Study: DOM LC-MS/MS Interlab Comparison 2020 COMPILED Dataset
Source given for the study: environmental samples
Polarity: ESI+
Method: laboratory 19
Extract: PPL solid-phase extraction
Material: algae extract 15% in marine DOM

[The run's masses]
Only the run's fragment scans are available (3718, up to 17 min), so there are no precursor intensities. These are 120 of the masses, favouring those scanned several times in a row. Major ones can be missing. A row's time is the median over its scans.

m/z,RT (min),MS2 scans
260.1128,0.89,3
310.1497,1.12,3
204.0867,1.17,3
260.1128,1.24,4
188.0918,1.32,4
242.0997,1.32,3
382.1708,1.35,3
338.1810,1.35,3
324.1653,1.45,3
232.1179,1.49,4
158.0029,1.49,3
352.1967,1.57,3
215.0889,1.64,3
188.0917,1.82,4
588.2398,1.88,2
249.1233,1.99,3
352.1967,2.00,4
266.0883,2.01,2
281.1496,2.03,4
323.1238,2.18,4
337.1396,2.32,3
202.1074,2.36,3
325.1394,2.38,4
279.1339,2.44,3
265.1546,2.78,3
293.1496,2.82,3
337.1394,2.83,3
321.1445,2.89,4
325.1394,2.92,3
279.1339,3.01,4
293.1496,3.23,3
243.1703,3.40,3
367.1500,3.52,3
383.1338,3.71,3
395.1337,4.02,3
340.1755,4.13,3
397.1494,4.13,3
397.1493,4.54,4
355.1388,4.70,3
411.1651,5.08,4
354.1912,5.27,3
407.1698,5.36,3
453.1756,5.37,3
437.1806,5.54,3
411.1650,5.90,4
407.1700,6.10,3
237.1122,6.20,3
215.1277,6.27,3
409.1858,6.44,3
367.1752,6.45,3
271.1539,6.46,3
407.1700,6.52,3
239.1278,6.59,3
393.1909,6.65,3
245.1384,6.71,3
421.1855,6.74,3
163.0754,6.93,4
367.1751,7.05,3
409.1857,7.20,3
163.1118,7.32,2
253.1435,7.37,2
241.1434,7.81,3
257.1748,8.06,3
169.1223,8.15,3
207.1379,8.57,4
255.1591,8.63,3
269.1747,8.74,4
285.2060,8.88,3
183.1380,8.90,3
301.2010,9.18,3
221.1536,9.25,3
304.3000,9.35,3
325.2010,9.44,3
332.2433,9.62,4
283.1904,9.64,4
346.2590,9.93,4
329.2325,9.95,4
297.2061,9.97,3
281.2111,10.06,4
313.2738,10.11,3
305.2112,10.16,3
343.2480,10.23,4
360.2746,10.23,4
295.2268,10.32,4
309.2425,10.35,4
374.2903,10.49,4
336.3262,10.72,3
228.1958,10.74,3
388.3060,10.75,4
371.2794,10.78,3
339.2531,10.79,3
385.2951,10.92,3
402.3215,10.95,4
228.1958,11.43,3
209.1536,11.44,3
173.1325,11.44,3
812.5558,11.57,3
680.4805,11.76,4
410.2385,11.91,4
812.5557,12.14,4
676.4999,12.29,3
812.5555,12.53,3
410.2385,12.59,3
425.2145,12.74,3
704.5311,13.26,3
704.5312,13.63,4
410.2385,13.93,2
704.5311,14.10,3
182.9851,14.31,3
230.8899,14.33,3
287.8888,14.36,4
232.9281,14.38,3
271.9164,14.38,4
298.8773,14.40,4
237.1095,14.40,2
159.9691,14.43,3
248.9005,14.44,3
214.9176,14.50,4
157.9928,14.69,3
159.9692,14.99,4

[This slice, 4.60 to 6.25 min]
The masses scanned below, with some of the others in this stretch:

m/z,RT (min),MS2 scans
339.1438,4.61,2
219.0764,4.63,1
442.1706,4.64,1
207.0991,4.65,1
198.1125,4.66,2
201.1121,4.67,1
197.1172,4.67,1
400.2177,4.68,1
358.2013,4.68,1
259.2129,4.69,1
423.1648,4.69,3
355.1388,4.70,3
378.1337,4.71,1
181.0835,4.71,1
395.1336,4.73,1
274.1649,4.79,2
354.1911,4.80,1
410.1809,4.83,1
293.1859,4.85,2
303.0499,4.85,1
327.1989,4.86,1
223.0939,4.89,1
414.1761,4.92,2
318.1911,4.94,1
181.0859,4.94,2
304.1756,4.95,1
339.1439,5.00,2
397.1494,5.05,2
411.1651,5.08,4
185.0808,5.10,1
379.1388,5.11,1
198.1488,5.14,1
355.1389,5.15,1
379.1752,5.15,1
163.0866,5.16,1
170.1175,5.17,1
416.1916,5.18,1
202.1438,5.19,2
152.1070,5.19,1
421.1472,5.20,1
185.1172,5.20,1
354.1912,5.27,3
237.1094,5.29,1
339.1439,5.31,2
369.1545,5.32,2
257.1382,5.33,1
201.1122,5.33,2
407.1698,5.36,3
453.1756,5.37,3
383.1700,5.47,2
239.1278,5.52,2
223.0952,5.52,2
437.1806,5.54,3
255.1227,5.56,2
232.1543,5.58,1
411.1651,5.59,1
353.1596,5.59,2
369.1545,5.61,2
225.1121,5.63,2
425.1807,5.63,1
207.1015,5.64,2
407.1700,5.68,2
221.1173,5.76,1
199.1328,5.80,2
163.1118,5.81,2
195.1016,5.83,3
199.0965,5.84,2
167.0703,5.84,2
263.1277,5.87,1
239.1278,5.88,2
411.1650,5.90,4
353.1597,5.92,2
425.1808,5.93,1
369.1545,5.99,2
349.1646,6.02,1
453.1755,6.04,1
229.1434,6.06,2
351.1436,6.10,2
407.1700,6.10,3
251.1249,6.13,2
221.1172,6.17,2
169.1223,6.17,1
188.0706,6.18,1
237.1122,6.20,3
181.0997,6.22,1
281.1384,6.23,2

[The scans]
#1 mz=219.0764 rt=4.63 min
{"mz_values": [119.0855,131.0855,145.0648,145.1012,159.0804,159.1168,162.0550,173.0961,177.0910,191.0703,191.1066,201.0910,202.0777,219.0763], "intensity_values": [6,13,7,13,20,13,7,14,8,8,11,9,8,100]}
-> Fragments: 162.0550 C9H8NO2+, 145.0648 C10H9O+, 131.0855 C10H11+, 119.0855 C9H11+. Best ion formula, uncertain: C11H11N2O3+.

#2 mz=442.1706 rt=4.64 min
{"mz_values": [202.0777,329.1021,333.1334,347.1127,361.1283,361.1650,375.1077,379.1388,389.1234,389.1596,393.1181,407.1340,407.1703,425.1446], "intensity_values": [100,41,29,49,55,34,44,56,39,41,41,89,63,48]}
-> Peaks explained: 425.1446 C20H25O10+, 407.1340 C20H23O9+, 379.1388 C19H23O8+, 375.1077 C19H19O8+, 361.1283 C19H21O7+, 347.1127 C18H19O7+. Composition C20H28NO10+; not identified further. Estimated probability 0.99.

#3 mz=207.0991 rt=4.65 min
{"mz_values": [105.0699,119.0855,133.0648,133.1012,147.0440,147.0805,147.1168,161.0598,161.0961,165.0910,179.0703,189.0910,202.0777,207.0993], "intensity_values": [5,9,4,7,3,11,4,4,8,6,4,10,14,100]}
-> Best ion formula, uncertain: C10H16NaO3+. Estimated probability 0.72.

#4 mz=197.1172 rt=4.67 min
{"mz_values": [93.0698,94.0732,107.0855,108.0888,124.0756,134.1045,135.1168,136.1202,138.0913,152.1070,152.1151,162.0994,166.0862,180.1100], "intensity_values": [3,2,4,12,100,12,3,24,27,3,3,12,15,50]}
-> Composition C11H17O3+; not identified further. This scan alone may not settle the call. Much of the strong signal is not assigned to this ion.

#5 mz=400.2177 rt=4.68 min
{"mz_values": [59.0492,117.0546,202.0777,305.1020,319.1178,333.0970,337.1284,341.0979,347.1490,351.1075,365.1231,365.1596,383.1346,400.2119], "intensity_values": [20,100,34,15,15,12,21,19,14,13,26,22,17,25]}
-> Composition C16H34NO10+; not identified further. This scan alone may not settle the call.

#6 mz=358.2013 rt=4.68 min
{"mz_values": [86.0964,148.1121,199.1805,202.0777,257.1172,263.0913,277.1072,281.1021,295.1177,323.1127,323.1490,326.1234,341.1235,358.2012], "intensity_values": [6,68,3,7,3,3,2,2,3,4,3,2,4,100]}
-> Best ion formula, uncertain: C21H28NO4+. This ion alone may not settle the call. Estimated probability 0.66.

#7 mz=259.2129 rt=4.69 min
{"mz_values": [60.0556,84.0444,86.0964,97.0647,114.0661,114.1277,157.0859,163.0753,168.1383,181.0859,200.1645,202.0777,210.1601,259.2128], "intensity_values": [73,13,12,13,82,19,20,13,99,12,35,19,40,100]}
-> Formula candidates: C12H27N4O2+, score 0.84. If right, neutral C12H26N4O2, [M+H]+. Under C12H27N4O2+: peaks explained: 210.1601 C11H20N3O+, 200.1645 C11H22NO2+, 168.1383 C10H18NO+, 114.0661 C4H8N3O+.

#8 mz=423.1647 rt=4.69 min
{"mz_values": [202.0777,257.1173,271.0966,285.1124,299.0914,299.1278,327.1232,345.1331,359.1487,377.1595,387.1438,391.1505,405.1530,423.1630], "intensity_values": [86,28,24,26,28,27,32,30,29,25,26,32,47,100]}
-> Mass differences fit H2O to 405.1530, 2 H2O to 387.1438, CH2O2 to 377.1595, CH2O2 + H2O to 359.1487.

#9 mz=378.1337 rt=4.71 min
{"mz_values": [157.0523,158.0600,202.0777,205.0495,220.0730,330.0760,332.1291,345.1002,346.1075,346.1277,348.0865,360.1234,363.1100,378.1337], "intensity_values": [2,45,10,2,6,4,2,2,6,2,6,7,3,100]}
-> Assigned product ions: 360.1234 C22H18NO4+, 158.0600 C10H8NO+. Composition C22H20NO5+; not identified further. Estimated probability 0.97.

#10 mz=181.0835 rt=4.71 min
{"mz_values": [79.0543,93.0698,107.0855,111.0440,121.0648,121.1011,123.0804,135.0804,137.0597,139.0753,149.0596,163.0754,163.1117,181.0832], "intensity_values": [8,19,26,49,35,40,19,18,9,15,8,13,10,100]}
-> Best ion formula, uncertain: C8H14NaO3+. Estimated probability 0.87.

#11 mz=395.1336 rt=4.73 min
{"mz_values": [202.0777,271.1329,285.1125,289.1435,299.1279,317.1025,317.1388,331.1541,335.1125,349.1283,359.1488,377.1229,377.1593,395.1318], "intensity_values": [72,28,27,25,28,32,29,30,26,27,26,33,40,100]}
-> Mass differences fit H2O to 377.1229, CH2O2 to 349.1283, C2H4O2 to 335.1125. Fragments: 377.1229 C19H21O8+, 317.1025 C17H17O6+. Ion C19H23O9+, likely [M+H]+ of C19H22O9; structure open. Estimated probability 0.81.

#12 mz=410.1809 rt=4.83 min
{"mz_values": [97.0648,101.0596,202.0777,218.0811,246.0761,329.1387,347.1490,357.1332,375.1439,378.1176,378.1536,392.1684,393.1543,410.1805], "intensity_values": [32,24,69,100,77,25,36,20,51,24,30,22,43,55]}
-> Fragment formulas: 246.0761 C13H12NO4+, 218.0811 C12H12NO3+. Composition C20H28NO8+; not identified further. Estimated probability 0.99.

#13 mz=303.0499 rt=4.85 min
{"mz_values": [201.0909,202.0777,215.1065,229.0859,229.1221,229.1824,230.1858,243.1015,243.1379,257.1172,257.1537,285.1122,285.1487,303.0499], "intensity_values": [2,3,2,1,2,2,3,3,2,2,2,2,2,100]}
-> Unknown.

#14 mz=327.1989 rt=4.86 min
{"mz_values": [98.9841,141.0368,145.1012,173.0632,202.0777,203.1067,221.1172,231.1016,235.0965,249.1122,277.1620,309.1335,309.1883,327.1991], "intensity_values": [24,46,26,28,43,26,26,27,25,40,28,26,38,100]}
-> Mass differences fit H2O to 309.1883. Composition C18H31O3S+; not identified further. This scan alone may not settle the call. Estimated probability 0.95.

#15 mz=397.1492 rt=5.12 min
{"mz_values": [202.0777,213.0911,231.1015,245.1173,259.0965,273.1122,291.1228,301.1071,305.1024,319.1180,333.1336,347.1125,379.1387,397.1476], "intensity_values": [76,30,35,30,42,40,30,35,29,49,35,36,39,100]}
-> Fragment formulas: 379.1387 C19H23O8+, 347.1125 C18H19O7+, 319.1180 C17H19O6+, 301.1071 C17H17O5+, 273.1122 C16H17O4+, 259.0965 C15H15O4+. Ion C19H25O9+, likely [M+H]+ of C19H24O9; structure open. Estimated probability 0.95.

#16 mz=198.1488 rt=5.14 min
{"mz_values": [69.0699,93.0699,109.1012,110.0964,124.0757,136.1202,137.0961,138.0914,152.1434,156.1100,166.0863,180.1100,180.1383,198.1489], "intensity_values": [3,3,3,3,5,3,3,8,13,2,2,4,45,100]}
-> Peaks explained: 180.1383 C11H18NO+, 152.1434 C10H18N+, 138.0914 C8H12NO+, 124.0757 C7H10NO+. Composition C11H20NO2+; not identified further. Estimated probability 0.98.

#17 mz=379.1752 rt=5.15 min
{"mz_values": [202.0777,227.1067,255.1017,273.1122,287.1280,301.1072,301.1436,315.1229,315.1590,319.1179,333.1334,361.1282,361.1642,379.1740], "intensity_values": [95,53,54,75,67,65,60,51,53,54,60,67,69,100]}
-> Fragment formulas: 361.1642 C20H25O6+, 333.1334 C18H21O6+, 301.1436 C18H21O4+, 301.1072 C17H17O5+, 287.1280 C17H19O4+, 273.1122 C16H17O4+. Composition C20H27O7+; not identified further. Estimated probability 1.00.

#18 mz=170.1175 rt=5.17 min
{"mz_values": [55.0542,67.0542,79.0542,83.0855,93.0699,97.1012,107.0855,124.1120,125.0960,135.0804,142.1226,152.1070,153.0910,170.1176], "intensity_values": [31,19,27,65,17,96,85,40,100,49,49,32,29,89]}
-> Composition C9H16NO2+; not identified further. May be an in-source fragment. Estimated probability 1.00.

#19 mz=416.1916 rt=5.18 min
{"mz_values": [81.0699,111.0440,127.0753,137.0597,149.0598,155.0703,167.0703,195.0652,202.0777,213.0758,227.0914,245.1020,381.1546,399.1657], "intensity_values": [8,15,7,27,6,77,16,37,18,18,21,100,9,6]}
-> Fragments: 245.1020 C11H17O6+, 227.0914 C11H15O5+, 213.0758 C10H13O5+, 195.0652 C10H11O4+, 155.0703 C8H11O3+, 137.0597 C8H9O2+. Ion C19H30NO9+, likely [M+NH4]+ of C19H26O9; structure open. Estimated probability 0.99.

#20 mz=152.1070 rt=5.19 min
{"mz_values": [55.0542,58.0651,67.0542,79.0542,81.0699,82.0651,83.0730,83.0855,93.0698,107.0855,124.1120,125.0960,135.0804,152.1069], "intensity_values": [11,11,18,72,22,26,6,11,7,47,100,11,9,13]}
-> Assigned ions: 124.1120 C8H14N+, 107.0855 C8H11+, 79.0542 C6H7+. Composition C9H14NO+; not identified further. Estimated probability 0.99.

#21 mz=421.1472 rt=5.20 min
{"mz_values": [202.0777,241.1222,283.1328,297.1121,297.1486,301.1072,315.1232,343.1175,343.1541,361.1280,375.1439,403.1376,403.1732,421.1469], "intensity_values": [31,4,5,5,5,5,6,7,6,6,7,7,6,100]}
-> Appears at about the same time as scan 19, and the two masses fit one molecule, C19H26O9, as [M+NH4]+ there and [M+Na]+ here. That would make the ion C19H26NaO9+.

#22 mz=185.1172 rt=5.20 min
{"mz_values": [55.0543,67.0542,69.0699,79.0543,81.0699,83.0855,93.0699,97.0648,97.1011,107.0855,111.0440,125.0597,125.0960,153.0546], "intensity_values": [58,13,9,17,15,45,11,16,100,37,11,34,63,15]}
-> Assigned product ions: 125.0960 C8H13O+, 97.1011 C7H13+, 83.0855 C6H11+, 55.0543 C4H7+. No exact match. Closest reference: Azelaic acid, O=C(O)CCCCCCCC(=O)O ([M+H-H2O]+ 171.1016), shifted by +14.0157 (+CH2). That gives C10H17O3+. The formula is firmer than the structure.

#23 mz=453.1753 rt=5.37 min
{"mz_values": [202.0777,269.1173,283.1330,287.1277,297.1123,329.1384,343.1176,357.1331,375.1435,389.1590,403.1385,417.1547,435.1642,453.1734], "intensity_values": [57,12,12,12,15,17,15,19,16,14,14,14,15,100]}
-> Assigned product ions: 357.1331 C20H21O6+, 329.1384 C19H21O5+. Composition C22H29O10+; not identified further. Estimated probability 0.93.

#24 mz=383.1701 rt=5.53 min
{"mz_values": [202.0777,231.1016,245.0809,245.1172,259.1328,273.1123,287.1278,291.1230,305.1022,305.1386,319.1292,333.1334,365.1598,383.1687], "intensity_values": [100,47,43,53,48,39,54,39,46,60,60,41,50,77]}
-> Mass differences fit H2O to 365.1598. Assigned product ions: 305.1386 C17H21O5+, 287.1278 C17H19O4+. Ion C19H27O8+, likely [M+H]+ of C19H26O8; structure open. Estimated probability 0.87.

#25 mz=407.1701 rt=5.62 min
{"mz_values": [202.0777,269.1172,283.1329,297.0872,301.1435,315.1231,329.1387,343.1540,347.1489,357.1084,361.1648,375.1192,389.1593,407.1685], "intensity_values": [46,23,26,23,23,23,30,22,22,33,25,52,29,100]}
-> Mass differences fit H2O to 389.1593, CH2O2 to 361.1648, C2H4O2 to 347.1489, CH2O2 + H2O to 343.1540. Peaks explained: 389.1593 C21H25O7+, 329.1387 C19H21O5+, 283.1329 C18H19O3+. Ion C21H27O8+, likely [M+H]+ of C21H26O8; structure open. Estimated probability 0.89.

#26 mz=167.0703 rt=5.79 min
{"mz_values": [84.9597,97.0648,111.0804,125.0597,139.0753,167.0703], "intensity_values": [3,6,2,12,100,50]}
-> Mass differences fit CO to 139.0753, C2H2O to 125.0597. Composition C9H11O3+; not identified further. This scan alone may not settle the call. Estimated probability 0.98.

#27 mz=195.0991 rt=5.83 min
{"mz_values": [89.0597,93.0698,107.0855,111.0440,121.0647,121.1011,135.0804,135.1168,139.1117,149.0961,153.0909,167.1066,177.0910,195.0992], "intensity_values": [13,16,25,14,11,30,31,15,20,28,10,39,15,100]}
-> Ion C9H16NaO3+, likely [M+Na]+ of C9H16O3; structure open. This ion alone may not settle the call. Estimated probability 0.86.

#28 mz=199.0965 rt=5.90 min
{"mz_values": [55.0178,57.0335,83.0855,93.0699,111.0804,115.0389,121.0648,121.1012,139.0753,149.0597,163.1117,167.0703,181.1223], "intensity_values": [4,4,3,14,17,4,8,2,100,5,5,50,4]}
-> Mass differences fit CH4O to 167.0703, C2H4O2 to 139.0753. Assigned ions: 167.0703 C9H11O3+, 149.0597 C9H9O2+, 139.0753 C8H11O2+, 121.0648 C8H9O+, 111.0804 C7H11O+, 93.0699 C7H9+. Ion C10H15O4+, likely [M+H]+ of C10H14O4; structure open. Estimated probability 0.89.

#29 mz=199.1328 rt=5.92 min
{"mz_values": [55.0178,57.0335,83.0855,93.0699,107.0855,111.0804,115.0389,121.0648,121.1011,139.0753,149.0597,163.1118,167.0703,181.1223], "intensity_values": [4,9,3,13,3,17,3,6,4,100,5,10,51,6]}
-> Fragments: 139.0753 C8H11O2+, 111.0804 C7H11O+, 93.0699 C7H9+. Ion C11H19O3+, likely [M+H]+ of C11H18O3; structure open. Estimated probability 0.78.

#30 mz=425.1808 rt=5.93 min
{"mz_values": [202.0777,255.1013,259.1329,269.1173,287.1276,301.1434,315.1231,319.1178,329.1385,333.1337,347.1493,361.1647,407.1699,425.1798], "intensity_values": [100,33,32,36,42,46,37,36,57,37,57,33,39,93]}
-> Mass differences fit H2O to 407.1699, CH2O2 + H2O to 361.1647. Assigned product ions: 347.1493 C19H23O6+, 329.1385 C19H21O5+, 301.1434 C18H21O4+, 287.1276 C17H19O4+. Ion C21H29O9+, likely [M+H]+ of C21H28O9; structure open. Estimated probability 0.87.

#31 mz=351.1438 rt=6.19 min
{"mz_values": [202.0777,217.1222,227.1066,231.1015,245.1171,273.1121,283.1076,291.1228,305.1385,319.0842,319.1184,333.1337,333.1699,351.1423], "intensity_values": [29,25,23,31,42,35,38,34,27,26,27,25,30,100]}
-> Mass differences fit H2O to 333.1337, CH4O to 319.1184, CH2O2 to 305.1385, C2H4O2 to 291.1228. Ion C18H23O7+, likely [M+H]+ of C18H22O7; structure open. Estimated probability 0.82.

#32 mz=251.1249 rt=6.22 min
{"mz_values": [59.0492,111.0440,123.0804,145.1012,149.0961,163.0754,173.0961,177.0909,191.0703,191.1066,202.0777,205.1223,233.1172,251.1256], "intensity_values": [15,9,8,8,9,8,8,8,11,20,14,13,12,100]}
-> Peaks explained: 191.1066 C12H15O2+, 59.0492 C3H7O+. Ion C12H20NaO4+, likely [M+Na]+ of C12H20O4; structure open. Estimated probability 0.86.

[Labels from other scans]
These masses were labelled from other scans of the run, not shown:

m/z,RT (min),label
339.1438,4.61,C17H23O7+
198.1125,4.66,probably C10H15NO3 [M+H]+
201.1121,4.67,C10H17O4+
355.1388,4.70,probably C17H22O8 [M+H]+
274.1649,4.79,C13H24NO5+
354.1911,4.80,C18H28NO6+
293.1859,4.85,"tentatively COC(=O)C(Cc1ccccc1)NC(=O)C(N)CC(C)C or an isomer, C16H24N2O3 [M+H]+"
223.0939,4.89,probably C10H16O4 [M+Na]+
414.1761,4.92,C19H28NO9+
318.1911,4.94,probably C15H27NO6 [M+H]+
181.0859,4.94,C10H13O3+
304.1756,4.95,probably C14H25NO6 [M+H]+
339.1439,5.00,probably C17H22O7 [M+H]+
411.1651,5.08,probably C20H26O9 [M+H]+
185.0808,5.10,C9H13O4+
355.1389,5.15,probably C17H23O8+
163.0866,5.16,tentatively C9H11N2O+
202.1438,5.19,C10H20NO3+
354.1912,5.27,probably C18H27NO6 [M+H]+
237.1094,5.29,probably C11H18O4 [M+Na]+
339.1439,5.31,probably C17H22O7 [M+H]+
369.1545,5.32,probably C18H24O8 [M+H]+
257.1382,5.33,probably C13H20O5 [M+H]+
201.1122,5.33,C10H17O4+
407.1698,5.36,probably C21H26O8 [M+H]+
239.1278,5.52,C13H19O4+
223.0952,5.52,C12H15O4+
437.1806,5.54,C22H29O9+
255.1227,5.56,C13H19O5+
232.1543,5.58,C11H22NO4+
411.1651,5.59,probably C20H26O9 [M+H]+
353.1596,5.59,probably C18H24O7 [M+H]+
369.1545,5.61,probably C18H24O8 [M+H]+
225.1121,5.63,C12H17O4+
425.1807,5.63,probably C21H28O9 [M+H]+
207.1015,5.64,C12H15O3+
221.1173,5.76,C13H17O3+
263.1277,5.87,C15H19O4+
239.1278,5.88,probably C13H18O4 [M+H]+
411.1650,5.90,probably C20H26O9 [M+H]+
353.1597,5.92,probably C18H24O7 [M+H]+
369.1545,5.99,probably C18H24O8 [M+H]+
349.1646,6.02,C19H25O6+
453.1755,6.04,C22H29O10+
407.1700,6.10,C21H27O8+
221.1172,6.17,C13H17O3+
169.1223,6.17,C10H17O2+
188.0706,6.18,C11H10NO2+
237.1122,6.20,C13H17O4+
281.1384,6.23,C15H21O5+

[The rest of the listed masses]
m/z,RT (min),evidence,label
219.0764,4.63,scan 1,tentatively C11H11N2O3+
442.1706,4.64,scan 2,C20H28NO10+
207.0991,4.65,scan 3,tentatively C10H16NaO3+
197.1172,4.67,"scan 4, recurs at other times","probably C11H17O3+ (the spectrum may be mixed) (perhaps background, or a peak's tail)"
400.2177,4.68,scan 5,probably C16H34NO10+
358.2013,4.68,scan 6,tentatively C21H28NO4+
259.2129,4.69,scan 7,unlabelled
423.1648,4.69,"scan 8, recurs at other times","unlabelled (perhaps background, or a peak's tail)"
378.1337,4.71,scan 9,C22H20NO5+
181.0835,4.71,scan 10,tentatively C8H14NaO3+
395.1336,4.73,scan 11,probably C19H22O9 [M+H]+
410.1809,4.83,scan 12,C20H28NO8+
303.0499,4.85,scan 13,unlabelled
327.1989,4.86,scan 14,probably C18H31O3S+
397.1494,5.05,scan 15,probably C19H24O9 [M+H]+
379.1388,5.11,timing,probably [M+H-H2O]+ of the molecule that gives 397.1494 (C19H24O9)
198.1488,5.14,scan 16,C11H20NO2+
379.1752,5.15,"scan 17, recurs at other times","C20H27O7+ (perhaps background, or a peak's tail)"
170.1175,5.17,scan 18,C9H16NO2+
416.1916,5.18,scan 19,probably C19H26O9 [M+NH4]+
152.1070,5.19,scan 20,C9H14NO+
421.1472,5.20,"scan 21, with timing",probably [M+Na]+ of the molecule that gives 416.1916 (C19H26O9)
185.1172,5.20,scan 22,C10H17O3+
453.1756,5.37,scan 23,C22H29O10+
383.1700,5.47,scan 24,probably C19H26O8 [M+H]+
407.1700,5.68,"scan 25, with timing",probably [M+H-H2O]+ of the molecule that gives 425.1807 (C21H28O9)
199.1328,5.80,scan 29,probably C11H18O3 [M+H]+
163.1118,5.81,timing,probably [M+H-2H2O]+ of the molecule that gives 199.1328 (C11H18O3)
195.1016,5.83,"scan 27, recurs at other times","probably C9H16O3 [M+Na]+ (perhaps background, or a peak's tail)"
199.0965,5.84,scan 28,probably C10H14O4 [M+H]+
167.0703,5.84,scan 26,probably C9H11O3+
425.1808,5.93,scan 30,probably C21H28O9 [M+H]+
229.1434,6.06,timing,probably [M+H]+ of the molecule that gives 251.1249 (C12H20O4)
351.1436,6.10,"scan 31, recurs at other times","probably C18H22O7 [M+H]+ (perhaps background, or a peak's tail)"
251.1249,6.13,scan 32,probably C12H20O4 [M+Na]+
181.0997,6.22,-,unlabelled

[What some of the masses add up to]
- At 5.05 min, 2 masses probably come from one molecule, C19H24O9: 397.1494 [M+H]+ and 379.1388 [M+H-H2O]+.
- At 5.18 min, 2 masses probably come from one molecule, C19H26O9: 416.1916 [M+NH4]+ and 421.1472 [M+Na]+.
- At 5.63 min, 2 masses probably come from one molecule, C21H28O9: 425.1807 [M+H]+ and 407.1700 [M+H-H2O]+.
- At 5.80 min, 2 masses probably come from one molecule, C11H18O3: 199.1328 [M+H]+ and 163.1118 [M+H-2H2O]+.
- At 6.13 min, 2 masses probably come from one molecule, C12H20O4: 251.1249 [M+Na]+ and 229.1434 [M+H]+.